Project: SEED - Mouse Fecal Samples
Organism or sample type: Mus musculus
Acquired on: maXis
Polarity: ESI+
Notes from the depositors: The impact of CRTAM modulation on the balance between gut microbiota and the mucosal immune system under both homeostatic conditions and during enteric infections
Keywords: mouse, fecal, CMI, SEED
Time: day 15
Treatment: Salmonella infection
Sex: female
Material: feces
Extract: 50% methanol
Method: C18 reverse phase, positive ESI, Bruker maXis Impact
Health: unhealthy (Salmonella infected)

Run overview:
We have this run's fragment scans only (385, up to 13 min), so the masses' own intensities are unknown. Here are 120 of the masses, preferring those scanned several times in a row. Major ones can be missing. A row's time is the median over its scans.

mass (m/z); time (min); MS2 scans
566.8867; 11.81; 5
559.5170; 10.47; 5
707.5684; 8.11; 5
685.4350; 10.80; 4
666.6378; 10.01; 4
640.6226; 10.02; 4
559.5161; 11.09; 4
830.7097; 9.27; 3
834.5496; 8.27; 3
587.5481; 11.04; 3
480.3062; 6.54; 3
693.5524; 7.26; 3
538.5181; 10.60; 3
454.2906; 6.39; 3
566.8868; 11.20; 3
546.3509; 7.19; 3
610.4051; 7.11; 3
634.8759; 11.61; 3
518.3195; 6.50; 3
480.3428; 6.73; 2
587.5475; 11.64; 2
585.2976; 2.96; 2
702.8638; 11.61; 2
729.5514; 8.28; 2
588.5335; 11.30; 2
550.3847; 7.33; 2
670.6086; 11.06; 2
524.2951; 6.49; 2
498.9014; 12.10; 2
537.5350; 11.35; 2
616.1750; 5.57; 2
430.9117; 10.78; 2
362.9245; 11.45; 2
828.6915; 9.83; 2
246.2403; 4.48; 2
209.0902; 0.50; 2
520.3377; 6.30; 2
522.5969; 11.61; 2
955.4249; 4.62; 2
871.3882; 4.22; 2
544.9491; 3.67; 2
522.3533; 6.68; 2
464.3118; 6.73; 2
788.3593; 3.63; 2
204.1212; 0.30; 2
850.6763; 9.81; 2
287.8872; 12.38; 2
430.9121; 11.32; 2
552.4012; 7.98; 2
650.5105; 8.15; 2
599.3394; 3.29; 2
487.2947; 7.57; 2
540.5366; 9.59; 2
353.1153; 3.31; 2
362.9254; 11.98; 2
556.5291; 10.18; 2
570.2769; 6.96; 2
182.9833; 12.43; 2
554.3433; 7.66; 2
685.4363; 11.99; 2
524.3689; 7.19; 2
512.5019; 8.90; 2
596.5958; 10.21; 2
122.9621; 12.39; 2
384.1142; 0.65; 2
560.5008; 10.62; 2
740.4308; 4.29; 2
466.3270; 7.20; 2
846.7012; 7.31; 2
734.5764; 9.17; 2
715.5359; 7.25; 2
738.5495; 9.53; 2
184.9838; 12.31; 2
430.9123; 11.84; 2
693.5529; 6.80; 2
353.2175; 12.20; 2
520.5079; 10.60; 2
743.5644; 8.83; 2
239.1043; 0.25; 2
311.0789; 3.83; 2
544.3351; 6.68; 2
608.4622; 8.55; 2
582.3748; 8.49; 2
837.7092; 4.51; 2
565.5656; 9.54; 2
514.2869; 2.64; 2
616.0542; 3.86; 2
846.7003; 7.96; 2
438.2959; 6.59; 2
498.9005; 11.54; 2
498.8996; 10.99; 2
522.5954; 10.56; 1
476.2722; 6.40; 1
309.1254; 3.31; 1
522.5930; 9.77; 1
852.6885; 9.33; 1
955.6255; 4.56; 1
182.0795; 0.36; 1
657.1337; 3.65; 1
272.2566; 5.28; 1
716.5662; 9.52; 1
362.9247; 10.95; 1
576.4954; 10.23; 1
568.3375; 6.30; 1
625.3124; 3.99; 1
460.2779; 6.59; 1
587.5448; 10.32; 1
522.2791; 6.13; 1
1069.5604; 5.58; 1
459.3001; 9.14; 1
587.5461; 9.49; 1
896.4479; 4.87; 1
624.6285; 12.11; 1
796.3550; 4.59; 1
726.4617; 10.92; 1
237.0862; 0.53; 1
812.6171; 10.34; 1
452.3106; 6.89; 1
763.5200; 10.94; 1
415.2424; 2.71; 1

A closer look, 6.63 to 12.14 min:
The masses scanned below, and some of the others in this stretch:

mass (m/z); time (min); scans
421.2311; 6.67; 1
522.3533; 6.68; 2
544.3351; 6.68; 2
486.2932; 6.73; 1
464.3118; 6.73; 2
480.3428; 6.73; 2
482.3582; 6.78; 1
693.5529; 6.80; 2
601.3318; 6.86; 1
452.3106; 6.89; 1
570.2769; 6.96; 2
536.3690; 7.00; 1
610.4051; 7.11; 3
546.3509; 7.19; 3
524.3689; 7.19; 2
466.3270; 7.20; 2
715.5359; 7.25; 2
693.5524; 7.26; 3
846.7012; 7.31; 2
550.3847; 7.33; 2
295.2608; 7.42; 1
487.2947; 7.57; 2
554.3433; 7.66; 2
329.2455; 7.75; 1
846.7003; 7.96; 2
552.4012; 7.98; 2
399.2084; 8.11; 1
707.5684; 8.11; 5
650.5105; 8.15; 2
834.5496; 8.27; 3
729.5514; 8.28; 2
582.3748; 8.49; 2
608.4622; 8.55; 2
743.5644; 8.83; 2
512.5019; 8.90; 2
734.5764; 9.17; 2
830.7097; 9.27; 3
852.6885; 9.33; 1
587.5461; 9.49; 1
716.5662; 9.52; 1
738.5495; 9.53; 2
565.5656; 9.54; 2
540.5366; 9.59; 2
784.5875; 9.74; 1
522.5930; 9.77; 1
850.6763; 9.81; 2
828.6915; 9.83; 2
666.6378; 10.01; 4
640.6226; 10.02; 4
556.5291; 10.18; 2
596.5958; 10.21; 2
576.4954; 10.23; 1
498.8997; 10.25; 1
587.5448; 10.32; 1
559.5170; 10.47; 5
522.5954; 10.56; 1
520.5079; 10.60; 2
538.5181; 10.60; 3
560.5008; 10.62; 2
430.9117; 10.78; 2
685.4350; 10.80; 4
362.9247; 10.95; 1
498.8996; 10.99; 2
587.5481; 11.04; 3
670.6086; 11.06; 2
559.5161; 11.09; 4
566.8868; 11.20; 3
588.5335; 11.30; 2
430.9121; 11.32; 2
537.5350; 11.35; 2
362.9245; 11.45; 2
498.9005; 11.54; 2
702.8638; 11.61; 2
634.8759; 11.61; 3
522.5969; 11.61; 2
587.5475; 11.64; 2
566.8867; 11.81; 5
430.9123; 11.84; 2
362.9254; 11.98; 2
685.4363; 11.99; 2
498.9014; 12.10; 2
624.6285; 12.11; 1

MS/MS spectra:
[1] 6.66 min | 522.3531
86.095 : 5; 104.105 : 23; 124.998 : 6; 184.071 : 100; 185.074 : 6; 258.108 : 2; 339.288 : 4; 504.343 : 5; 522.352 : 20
Fragments are those of a lysophosphatidylcholine. Mass fits LPC 18:1, C26H52NO7P, as [M+H]+.
Peak assignments: m/z 522.352 C26H53NO7P+ precursor; m/z 504.343 C26H51NO6P+ loss of H2O; m/z 184.071 C5H15NO4P+; m/z 124.998 C2H6O4P+; m/z 86.095 C5H12N+

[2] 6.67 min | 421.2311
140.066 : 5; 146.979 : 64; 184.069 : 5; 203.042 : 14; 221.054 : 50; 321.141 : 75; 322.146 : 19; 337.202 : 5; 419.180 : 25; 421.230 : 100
Tri(butoxyethyl)phosphate, C18H39O7P, [M+Na]+, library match (level 2). SMILES CCCCOCCOP(=O)(OCCOCCCC)OCCOCCCC.
Peak assignments: m/z 421.230 C18H39NaO7P+ precursor; m/z 321.141 C12H27NaO6P+; m/z 221.054 C6H15NaO5P+; m/z 203.042 C6H13NaO4P+

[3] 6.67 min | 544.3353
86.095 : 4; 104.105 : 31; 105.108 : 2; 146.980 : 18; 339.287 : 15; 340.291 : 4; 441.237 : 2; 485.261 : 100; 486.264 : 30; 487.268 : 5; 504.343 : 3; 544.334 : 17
Appears at about the same time as scan 1, and the two masses fit one molecule, C26H52NO7P, as [M+H]+ there and [M+Na]+ here. The ion is then C26H52NNaO7P+.
Peak assignments: m/z 544.334 C26H52NNaO7P+ precursor; m/z 485.261 C23H43NaO7P+ loss of C3H9N; m/z 339.287 C21H39O3+; m/z 146.980 C2H5NaO4P+; m/z 104.105 C5H14NO+

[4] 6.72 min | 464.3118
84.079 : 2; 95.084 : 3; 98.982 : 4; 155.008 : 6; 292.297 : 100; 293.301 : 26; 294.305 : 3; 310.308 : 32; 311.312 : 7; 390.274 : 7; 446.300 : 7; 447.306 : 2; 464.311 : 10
Likely formula C23H46NO6P ([M+H]+, ion C23H47NO6P+). (p = 0.99). Likely class: Glycerophospholipids.
Ranked candidates for C23H46NO6P [M+H]+: CCCCCC=CCC=CCCCCCCCCNCCOP(=O)(O)OCC(O)CO (in silico) 14%; none of these 86%
Peak assignments: m/z 464.311 C23H47NO6P+ precursor; m/z 446.300 C23H45NO5P+ loss of H2O; m/z 390.274 C20H41NO4P+ loss of C3H6O2; m/z 310.308 C20H40NO+; m/z 292.297 C20H38N+

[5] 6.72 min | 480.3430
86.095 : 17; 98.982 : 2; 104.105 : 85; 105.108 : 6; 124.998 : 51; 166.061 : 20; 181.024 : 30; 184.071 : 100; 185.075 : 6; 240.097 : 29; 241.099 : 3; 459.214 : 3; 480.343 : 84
Ion formula C24H51NO6P+; adduct and structure open. (p = 1.00). Likely class: Glycerophospholipids.
Peak assignments: m/z 480.343 C24H51NO6P+ precursor; m/z 240.097 C8H19NO5P+; m/z 184.071 C5H15NO4P+; m/z 181.024 C5H10O5P+; m/z 166.061 C5H13NO3P+; m/z 104.105 C5H14NO+

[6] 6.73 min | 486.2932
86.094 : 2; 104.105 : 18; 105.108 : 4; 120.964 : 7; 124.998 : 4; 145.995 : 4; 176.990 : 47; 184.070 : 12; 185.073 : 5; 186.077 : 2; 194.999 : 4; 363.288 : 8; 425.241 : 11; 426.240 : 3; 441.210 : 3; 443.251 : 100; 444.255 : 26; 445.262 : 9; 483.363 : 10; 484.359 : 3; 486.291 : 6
Appears at about the same time as scan 4, and together they fit one molecule, C23H46NO6P, as [M+H]+ there and [M+Na]+ here. Probably LPE O-18:2, C23H46NO6P, as [M+Na]+. (p = 0.86).
Peak assignments: m/z 486.291 C23H46NNaO6P+ precursor; m/z 443.251 C21H41NaO6P+ loss of C2H5N; m/z 425.241 C21H39NaO5P+ loss of C2H7NO; m/z 176.990 C3H7NaO5P+

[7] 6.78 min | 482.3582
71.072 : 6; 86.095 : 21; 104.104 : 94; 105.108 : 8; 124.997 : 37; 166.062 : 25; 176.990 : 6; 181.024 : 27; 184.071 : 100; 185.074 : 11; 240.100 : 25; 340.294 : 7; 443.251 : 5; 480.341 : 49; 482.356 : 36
Probably LPC O-16:0, C24H52NO6P, as [M+H]+.

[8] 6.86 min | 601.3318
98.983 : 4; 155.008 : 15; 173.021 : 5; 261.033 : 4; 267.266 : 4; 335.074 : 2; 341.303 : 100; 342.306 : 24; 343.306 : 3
Probably LPI 18:0, C27H53O12P, as [M+H]+. (p = 0.78).
Peak assignments: m/z 341.303 C21H41O3+; m/z 155.008 C3H8O5P+

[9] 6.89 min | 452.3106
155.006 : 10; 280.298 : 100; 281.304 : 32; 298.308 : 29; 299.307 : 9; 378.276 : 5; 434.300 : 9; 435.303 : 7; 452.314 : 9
A weak lead: LPE O-17:1, C22H46NO6P, [M+H]+. (p = 0.63).
Peak assignments: m/z 452.314 C22H47NO6P+ precursor; m/z 434.300 C22H45NO5P+ loss of H2O; m/z 298.308 C19H40NO+; m/z 280.298 C19H38N+

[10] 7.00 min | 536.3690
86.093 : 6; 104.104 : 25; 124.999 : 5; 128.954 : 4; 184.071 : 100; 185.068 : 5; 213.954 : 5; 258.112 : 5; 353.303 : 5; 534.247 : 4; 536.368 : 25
A weak lead: LPC 19:1, C27H54NO7P, [M+H]+. (p = 0.53).
Peak assignments: m/z 536.368 C27H55NO7P+ precursor; m/z 353.303 C22H41O3+; m/z 184.071 C5H15NO4P+; m/z 124.999 C2H6O4P+

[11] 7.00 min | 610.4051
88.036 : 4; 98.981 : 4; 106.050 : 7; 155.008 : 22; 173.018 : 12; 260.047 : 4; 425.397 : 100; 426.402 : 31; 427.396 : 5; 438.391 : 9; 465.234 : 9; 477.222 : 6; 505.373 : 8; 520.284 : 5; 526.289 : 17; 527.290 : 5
Ion formula C30H61NO9P+; adduct and structure open. (p = 0.99). Likely class: Glycerophospholipids.
Peak assignments: m/z 438.391 C27H52NO3+; m/z 425.397 C27H53O3+; m/z 106.050 C3H8NO3+

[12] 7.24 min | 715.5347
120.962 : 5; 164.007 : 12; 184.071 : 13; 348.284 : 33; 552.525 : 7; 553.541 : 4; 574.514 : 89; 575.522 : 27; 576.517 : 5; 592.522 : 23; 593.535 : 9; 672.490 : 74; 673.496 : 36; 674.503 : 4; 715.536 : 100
Losses from the precursor: C2H8NO4P to 574.514. Ranked ion formulas (unconfirmed): C39H76N2O7P+ 0.51. The first would be C39H75N2O7P as [M+H]+. If C39H76N2O7P+: fragments: 672.490 C37H71NO7P+, 592.522 C37H70NO4+, 574.514 C37H68NO3+.

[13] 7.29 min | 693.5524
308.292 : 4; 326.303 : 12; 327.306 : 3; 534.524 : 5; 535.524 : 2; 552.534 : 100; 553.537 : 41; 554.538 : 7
[M+H]+ of PE-Cer 35:0;O3, C37H77N2O7P. (p = 0.92).
Peak assignments: m/z 326.303 C20H40NO2+; m/z 308.292 C20H38NO+

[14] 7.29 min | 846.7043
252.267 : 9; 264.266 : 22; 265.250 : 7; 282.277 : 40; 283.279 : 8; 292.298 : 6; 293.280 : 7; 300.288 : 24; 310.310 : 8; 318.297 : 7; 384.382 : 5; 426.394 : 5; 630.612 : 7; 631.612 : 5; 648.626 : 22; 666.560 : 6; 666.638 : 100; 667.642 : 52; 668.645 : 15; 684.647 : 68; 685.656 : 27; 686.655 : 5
Ion formula C48H96NO10+; adduct and structure open. (p = 0.99). Likely class: Sphingolipids.
Peak assignments: m/z 684.647 C42H86NO5+; m/z 648.626 C42H82NO3+; m/z 384.382 C24H50NO2+; m/z 318.297 C18H40NO3+; m/z 300.288 C18H38NO2+; m/z 293.280 C20H37O+; m/z 292.298 C20H38N+; m/z 282.277 C18H36NO+; m/z 265.250 C18H33O+; m/z 264.266 C18H34N+; m/z 252.267 C17H34N+

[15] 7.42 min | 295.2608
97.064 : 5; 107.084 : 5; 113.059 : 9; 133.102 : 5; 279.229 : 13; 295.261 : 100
Best ion formula, uncertain: C19H35O2+. A better scan would help confirm this. (p = 0.78).
Peak assignments: m/z 295.261 C19H35O2+ precursor; m/z 279.229 C18H31O2+ loss of CH4; m/z 113.059 C6H9O2+; m/z 107.084 C8H11+; m/z 97.064 C6H9O+

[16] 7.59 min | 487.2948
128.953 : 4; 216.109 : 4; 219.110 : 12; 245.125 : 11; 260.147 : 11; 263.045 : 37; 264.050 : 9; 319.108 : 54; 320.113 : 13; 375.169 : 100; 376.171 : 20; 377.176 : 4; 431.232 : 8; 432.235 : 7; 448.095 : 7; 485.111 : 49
Tentatively CC(C)(C)c1cc2c(c(C(C)(C)C)c1)OP(=O)(O)Oc1c(cc(C(C)(C)C)cc1C(C)(C)C)C2 (C29H43O4P, [M+H]+). (p = 0.57).
Ranked candidates for C29H43O4P [M+H]+: CC(C)(C)c1cc2c(c(C(C)(C)C)c1)OP(=O)(O)Oc1c(cc(C(C)(C)C)cc1C(C)(C)C)C2 57%; none of these 43%
Peak assignments: m/z 431.232 C25H36O4P+ loss of C4H8; m/z 375.169 C21H28O4P+; m/z 319.108 C17H20O4P+; m/z 263.045 C13H12O4P+

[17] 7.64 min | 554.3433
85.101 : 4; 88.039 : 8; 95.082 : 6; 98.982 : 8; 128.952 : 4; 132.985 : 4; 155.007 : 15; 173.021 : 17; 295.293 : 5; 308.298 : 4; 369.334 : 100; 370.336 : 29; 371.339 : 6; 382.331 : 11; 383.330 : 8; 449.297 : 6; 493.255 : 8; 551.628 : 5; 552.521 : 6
Probably PS O-20:0, C26H52NO9P, as [M+H]+. This ion alone may not settle the call. (p = 0.76).
Peak assignments: m/z 449.297 C23H46O6P+; m/z 382.331 C23H44NO3+; m/z 369.334 C23H45O3+; m/z 88.039 C3H6NO2+

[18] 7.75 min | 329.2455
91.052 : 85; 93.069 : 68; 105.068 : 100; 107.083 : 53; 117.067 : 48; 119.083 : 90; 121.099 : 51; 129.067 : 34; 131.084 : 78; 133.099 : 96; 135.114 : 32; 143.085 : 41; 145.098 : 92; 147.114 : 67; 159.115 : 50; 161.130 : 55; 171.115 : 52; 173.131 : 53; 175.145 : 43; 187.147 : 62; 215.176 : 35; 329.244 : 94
Ion formula C22H33O2+; adduct and structure open. A better scan would help confirm this. Much of the strong signal is not assigned to this ion.

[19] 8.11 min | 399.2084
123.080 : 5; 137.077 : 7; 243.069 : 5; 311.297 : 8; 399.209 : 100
Best ion formula, uncertain: C23H31N2O2S+. A better scan would help confirm this.

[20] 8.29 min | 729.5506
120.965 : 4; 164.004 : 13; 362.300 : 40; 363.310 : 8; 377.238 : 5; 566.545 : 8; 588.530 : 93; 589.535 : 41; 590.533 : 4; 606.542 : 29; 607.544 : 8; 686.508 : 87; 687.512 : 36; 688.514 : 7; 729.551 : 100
Probably PE-Cer 36:0;O3, C38H79N2O7P, as [M+Na]+. (p = 0.89).
Peak assignments: m/z 729.551 C38H79N2NaO7P+ precursor; m/z 588.530 C36H71NNaO3+; m/z 566.545 C36H72NO3+

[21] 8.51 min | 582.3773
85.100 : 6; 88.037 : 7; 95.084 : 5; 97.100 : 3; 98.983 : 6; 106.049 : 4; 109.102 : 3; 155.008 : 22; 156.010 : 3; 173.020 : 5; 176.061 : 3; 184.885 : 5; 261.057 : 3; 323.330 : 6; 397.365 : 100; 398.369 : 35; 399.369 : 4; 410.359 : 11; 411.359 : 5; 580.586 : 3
A weak lead: LPS 22:0, C28H56NO9P, [M+H]+. (p = 0.67).
Peak assignments: m/z 410.359 C25H48NO3+; m/z 397.365 C25H49O3+; m/z 323.330 C22H43O+; m/z 173.020 C3H10O6P+; m/z 98.983 H4O4P+; m/z 95.084 C7H11+; m/z 85.100 C6H13+

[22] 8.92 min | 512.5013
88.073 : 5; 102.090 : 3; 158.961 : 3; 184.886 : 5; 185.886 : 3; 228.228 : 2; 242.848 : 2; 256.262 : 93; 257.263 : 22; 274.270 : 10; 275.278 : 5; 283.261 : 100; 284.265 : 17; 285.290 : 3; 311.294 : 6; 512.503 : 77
Ranked ion formulas (unconfirmed): C32H66NO3+ 0.83. The first would be C32H65NO3 as [M+H]+. If C32H66NO3+: assigned ions: 283.261 C18H35O2+, 274.270 C16H36NO2+, 256.262 C16H34NO+.

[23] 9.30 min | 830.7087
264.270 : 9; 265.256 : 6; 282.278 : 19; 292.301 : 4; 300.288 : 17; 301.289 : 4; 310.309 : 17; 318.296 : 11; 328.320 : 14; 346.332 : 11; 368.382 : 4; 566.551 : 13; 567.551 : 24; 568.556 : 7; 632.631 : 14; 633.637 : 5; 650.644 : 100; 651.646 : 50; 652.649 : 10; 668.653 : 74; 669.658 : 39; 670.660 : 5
Ion formula C48H96NO9+; adduct and structure open. (p = 0.98). Likely class: Fatty Acyls.
Peak assignments: m/z 668.653 C42H86NO4+; m/z 632.631 C42H82NO2+; m/z 328.320 C20H42NO2+; m/z 318.296 C18H40NO3+; m/z 310.309 C20H40NO+; m/z 300.288 C18H38NO2+; m/z 282.278 C18H36NO+

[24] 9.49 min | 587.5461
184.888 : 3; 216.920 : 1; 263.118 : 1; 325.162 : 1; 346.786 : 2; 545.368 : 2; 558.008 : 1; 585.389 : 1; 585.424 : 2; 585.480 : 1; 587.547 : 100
Ion formula C36H72N2NaO2+; adduct and structure open. This ion alone may not settle the call.

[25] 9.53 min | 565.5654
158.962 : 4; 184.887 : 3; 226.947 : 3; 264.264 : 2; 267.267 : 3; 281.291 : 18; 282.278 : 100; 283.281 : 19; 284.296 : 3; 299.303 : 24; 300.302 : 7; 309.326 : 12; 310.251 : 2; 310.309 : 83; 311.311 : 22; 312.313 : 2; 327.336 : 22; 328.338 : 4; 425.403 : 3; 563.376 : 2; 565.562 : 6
[M+H]+ of C36H72N2O2; probably N-[2-(hexadecanoylamino)ethyl]octadecanamide, CCCCCCCCCCCCCCCCCC(=O)NCCNC(=O)CCCCCCCCCCCCCCC or a near isomer. (p = 0.73). Likely class: Fatty Acyls.
Peak assignments: m/z 565.562 C36H73N2O2+ precursor; m/z 327.336 C20H43N2O+; m/z 310.309 C20H40NO+; m/z 309.326 C20H41N2+; m/z 299.303 C18H39N2O+; m/z 282.278 C18H36NO+

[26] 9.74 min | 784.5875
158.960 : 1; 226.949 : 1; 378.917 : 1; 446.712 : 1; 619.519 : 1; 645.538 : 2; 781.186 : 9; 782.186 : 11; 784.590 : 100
Ion formula C42H83NNaO10+; adduct and structure open. This ion alone may not settle the call.

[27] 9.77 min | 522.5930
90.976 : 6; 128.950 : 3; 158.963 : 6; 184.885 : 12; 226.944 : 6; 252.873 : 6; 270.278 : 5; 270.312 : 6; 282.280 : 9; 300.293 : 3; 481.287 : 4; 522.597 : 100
Likely inorganic or metal-containing ion. (p = 0.80)

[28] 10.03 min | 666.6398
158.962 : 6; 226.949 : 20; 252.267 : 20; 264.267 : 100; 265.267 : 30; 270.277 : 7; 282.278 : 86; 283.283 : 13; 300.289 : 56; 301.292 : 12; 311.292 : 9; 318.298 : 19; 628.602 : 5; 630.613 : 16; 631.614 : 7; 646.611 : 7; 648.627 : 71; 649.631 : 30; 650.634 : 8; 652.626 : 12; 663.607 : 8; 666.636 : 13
Likely formula C42H83NO4 ([M+H]+, ion C42H84NO4+). (p = 0.97). Likely class: Sphingolipids.
Peak assignments: m/z 666.636 C42H84NO4+ precursor; m/z 648.627 C42H82NO3+ loss of H2O; m/z 630.613 C42H80NO2+ loss of 2 H2O; m/z 318.298 C18H40NO3+; m/z 311.292 C20H39O2+; m/z 300.289 C18H38NO2+; m/z 282.278 C18H36NO+; m/z 270.277 C17H36NO+; m/z 264.267 C18H34N+; m/z 252.267 C17H34N+

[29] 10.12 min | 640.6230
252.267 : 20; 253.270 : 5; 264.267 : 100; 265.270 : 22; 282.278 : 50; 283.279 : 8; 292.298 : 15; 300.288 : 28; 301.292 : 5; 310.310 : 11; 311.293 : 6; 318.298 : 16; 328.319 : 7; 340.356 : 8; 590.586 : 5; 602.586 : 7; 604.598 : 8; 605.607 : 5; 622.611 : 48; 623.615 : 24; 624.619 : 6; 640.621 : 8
Ion formula C40H82NO4+; adduct and structure open. (p = 0.95). Likely class: Sphingolipids.
Peak assignments: m/z 640.621 C40H82NO4+ precursor; m/z 622.611 C40H80NO3+ loss of H2O; m/z 604.598 C40H78NO2+ loss of 2 H2O; m/z 340.356 C22H46NO+; m/z 328.319 C20H42NO2+; m/z 318.298 C18H40NO3+; m/z 311.293 C20H39O2+; m/z 300.288 C18H38NO2+; m/z 292.298 C20H38N+; m/z 282.278 C18H36NO+; m/z 264.267 C18H34N+; m/z 252.267 C17H34N+

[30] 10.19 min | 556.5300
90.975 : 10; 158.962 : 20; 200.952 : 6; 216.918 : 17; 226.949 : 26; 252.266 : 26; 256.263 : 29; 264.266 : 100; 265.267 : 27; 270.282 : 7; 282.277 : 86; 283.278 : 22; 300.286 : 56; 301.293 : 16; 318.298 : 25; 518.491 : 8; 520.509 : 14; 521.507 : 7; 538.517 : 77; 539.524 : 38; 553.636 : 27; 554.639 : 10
A weak lead: Cer 34:0;O3, C34H69NO4, [M+H]+. (p = 0.56).
Peak assignments: m/z 538.517 C34H68NO3+ loss of H2O; m/z 318.298 C18H40NO3+; m/z 300.286 C18H38NO2+; m/z 282.277 C18H36NO+; m/z 264.266 C18H34N+; m/z 256.263 C16H34NO+; m/z 252.266 C17H34N+

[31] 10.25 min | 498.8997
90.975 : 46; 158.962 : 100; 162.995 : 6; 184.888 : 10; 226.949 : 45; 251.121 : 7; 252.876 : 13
Likely salt cluster ion. (p = 0.96)

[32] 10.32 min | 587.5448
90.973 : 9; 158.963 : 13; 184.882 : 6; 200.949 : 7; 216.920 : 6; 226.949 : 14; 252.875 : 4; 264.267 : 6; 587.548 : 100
Likely inorganic or metal-containing ion. (p = 0.80)

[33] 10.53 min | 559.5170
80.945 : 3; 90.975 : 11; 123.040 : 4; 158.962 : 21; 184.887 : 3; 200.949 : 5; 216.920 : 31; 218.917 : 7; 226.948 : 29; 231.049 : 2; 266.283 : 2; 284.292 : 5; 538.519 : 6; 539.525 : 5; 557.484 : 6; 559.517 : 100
Likely inorganic or metal-containing ion. (p = 0.80)

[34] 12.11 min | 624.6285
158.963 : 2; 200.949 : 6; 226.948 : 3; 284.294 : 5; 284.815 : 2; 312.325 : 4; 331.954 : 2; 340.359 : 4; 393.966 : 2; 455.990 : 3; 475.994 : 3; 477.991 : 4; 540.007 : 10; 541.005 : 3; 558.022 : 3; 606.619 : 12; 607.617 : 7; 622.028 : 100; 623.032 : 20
Best ion formula, uncertain: C40H82NO3+. Much of the strong signal is not assigned to this ion.

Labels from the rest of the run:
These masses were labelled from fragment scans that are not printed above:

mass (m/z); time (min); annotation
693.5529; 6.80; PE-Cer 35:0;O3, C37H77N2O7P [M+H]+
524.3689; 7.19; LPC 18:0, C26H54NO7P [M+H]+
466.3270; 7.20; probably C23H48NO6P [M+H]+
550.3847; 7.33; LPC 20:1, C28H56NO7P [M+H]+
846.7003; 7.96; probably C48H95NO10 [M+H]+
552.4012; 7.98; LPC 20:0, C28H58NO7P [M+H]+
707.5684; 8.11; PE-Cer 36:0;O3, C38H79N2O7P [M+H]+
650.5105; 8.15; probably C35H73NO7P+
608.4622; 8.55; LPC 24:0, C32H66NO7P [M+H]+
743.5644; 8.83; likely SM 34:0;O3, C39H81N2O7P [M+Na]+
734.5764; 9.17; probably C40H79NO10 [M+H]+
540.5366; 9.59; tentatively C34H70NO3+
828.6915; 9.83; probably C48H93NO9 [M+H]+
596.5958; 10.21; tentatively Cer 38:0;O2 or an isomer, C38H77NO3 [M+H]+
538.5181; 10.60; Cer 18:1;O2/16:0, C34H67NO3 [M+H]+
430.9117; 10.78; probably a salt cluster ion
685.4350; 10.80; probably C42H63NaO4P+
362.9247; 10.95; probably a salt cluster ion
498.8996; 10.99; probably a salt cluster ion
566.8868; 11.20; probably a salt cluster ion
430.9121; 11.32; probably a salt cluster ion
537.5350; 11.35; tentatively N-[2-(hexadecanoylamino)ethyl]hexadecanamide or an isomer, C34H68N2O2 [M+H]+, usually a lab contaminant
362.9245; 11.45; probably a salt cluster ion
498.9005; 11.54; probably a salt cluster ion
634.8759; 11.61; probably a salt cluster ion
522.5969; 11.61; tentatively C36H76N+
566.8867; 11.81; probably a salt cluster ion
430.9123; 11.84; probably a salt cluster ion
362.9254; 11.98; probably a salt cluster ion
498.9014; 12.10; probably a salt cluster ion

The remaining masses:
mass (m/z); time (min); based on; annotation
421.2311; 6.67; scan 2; putatively Tri(butoxyethyl)phosphate, C18H39O7P [M+Na]+, usually a lab contaminant
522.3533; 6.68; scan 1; LPC 18:1, C26H52NO7P [M+H]+
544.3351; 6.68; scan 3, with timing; probably [M+Na]+ of the molecule that gives 522.3533 (LPC 18:1)
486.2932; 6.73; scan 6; likely LPE O-18:2, C23H46NO6P [M+Na]+
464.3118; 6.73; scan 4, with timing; probably [M+H]+ of the molecule that gives 486.2932 (likely LPE O-18:2)
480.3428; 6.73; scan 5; C24H51NO6P+
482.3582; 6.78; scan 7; likely LPC O-16:0, C24H52NO6P [M+H]+
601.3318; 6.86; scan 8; likely LPI 18:0, C27H53O12P [M+H]+
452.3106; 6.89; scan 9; tentatively LPE O-17:1, C22H46NO6P [M+H]+
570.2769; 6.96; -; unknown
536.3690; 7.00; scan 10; tentatively LPC 19:1, C27H54NO7P [M+H]+
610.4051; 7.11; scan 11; C30H61NO9P+
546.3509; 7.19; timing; probably [M+Na]+ of the molecule that gives 524.3689 (LPC 18:0)
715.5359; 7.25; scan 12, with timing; probably [M+Na]+ of the molecule that gives 693.5524 (PE-Cer 35:0;O3)
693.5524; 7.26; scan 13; PE-Cer 35:0;O3, C37H77N2O7P [M+H]+
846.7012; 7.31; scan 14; C48H96NO10+
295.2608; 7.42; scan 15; tentatively C19H35O2+
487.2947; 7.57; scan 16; tentatively CC(C)(C)c1cc2c(c(C(C)(C)C)c1)OP(=O)(O)Oc1c(cc(C(C)(C)C)cc1C(C)(C)C)C2, C29H43O4P [M+H]+, usually a lab contaminant
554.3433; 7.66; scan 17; likely PS O-20:0, C26H52NO9P [M+H]+
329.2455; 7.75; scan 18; probably C22H33O2+ (the spectrum may be mixed)
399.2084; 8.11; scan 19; tentatively C23H31N2O2S+
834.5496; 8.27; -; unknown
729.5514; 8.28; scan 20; likely PE-Cer 36:0;O3, C38H79N2O7P [M+Na]+
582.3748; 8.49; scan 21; tentatively LPS 22:0, C28H56NO9P [M+H]+
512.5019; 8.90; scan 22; unknown
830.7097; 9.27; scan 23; C48H96NO9+
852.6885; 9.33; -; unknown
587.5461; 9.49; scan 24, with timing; probably [M+Na]+ of the molecule that gives 565.5656 (likely N-[2-(hexadecanoylamino)ethyl]octadecanamide or an isomer), usually a lab contaminant
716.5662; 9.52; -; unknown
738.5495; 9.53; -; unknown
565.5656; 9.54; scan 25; likely N-[2-(hexadecanoylamino)ethyl]octadecanamide or an isomer, C36H72N2O2 [M+H]+, usually a lab contaminant
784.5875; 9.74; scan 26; probably C42H83NNaO10+
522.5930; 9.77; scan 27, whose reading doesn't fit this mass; unknown
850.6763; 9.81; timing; probably [M+Na]+ of the molecule that gives 828.6915 (C48H93NO9)
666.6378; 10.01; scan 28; probably C42H83NO4 [M+H]+
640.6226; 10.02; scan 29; C40H82NO4+
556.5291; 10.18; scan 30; tentatively Cer 34:0;O3, C34H69NO4 [M+H]+
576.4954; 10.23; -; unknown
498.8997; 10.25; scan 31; probably a salt cluster ion
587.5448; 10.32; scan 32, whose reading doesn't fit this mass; unknown
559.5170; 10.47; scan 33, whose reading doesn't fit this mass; unknown
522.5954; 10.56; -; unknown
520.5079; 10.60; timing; probably [M+H-H2O]+ of the molecule that gives 538.5181 (Cer 18:1;O2/16:0)
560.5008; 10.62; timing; probably [M+Na]+ of the molecule that gives 538.5181 (Cer 18:1;O2/16:0)
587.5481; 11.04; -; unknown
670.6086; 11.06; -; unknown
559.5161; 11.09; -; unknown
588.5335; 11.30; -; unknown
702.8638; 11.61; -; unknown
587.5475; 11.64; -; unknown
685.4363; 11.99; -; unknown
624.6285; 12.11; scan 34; tentatively C40H82NO3+ (the spectrum may be mixed)

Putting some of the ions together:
- At 6.68 min, 2 masses probably come from one molecule, LPC 18:1 (C26H52NO7P): 522.3533 [M+H]+ and 544.3351 [M+Na]+.
- At 6.73 min, 2 masses probably come from one molecule, likely LPE O-18:2 (C23H46NO6P): 486.2932 [M+Na]+ and 464.3118 [M+H]+.
- At 7.19 min, 2 masses probably come from one molecule, LPC 18:0 (C26H54NO7P): 524.3689 [M+H]+ and 546.3509 [M+Na]+.
- At 7.26 min, 2 masses probably come from one molecule, PE-Cer 35:0;O3 (C37H77N2O7P): 693.5524 [M+H]+ and 715.5359 [M+Na]+.
- At 9.54 min, 2 masses probably come from one molecule, likely N-[2-(hexadecanoylamino)ethyl]octadecanamide or an isomer (C36H72N2O2), usually a lab contaminant: 565.5656 [M+H]+ and 587.5461 [M+Na]+.
- At 9.83 min, 2 masses probably come from one molecule, C48H93NO9: 828.6915 [M+H]+ and 850.6763 [M+Na]+.
- At 10.60 min, 3 masses probably come from one molecule, Cer 18:1;O2/16:0 (C34H67NO3): 538.5181 [M+H]+, 560.5008 [M+Na]+ and 520.5079 [M+H-H2O]+.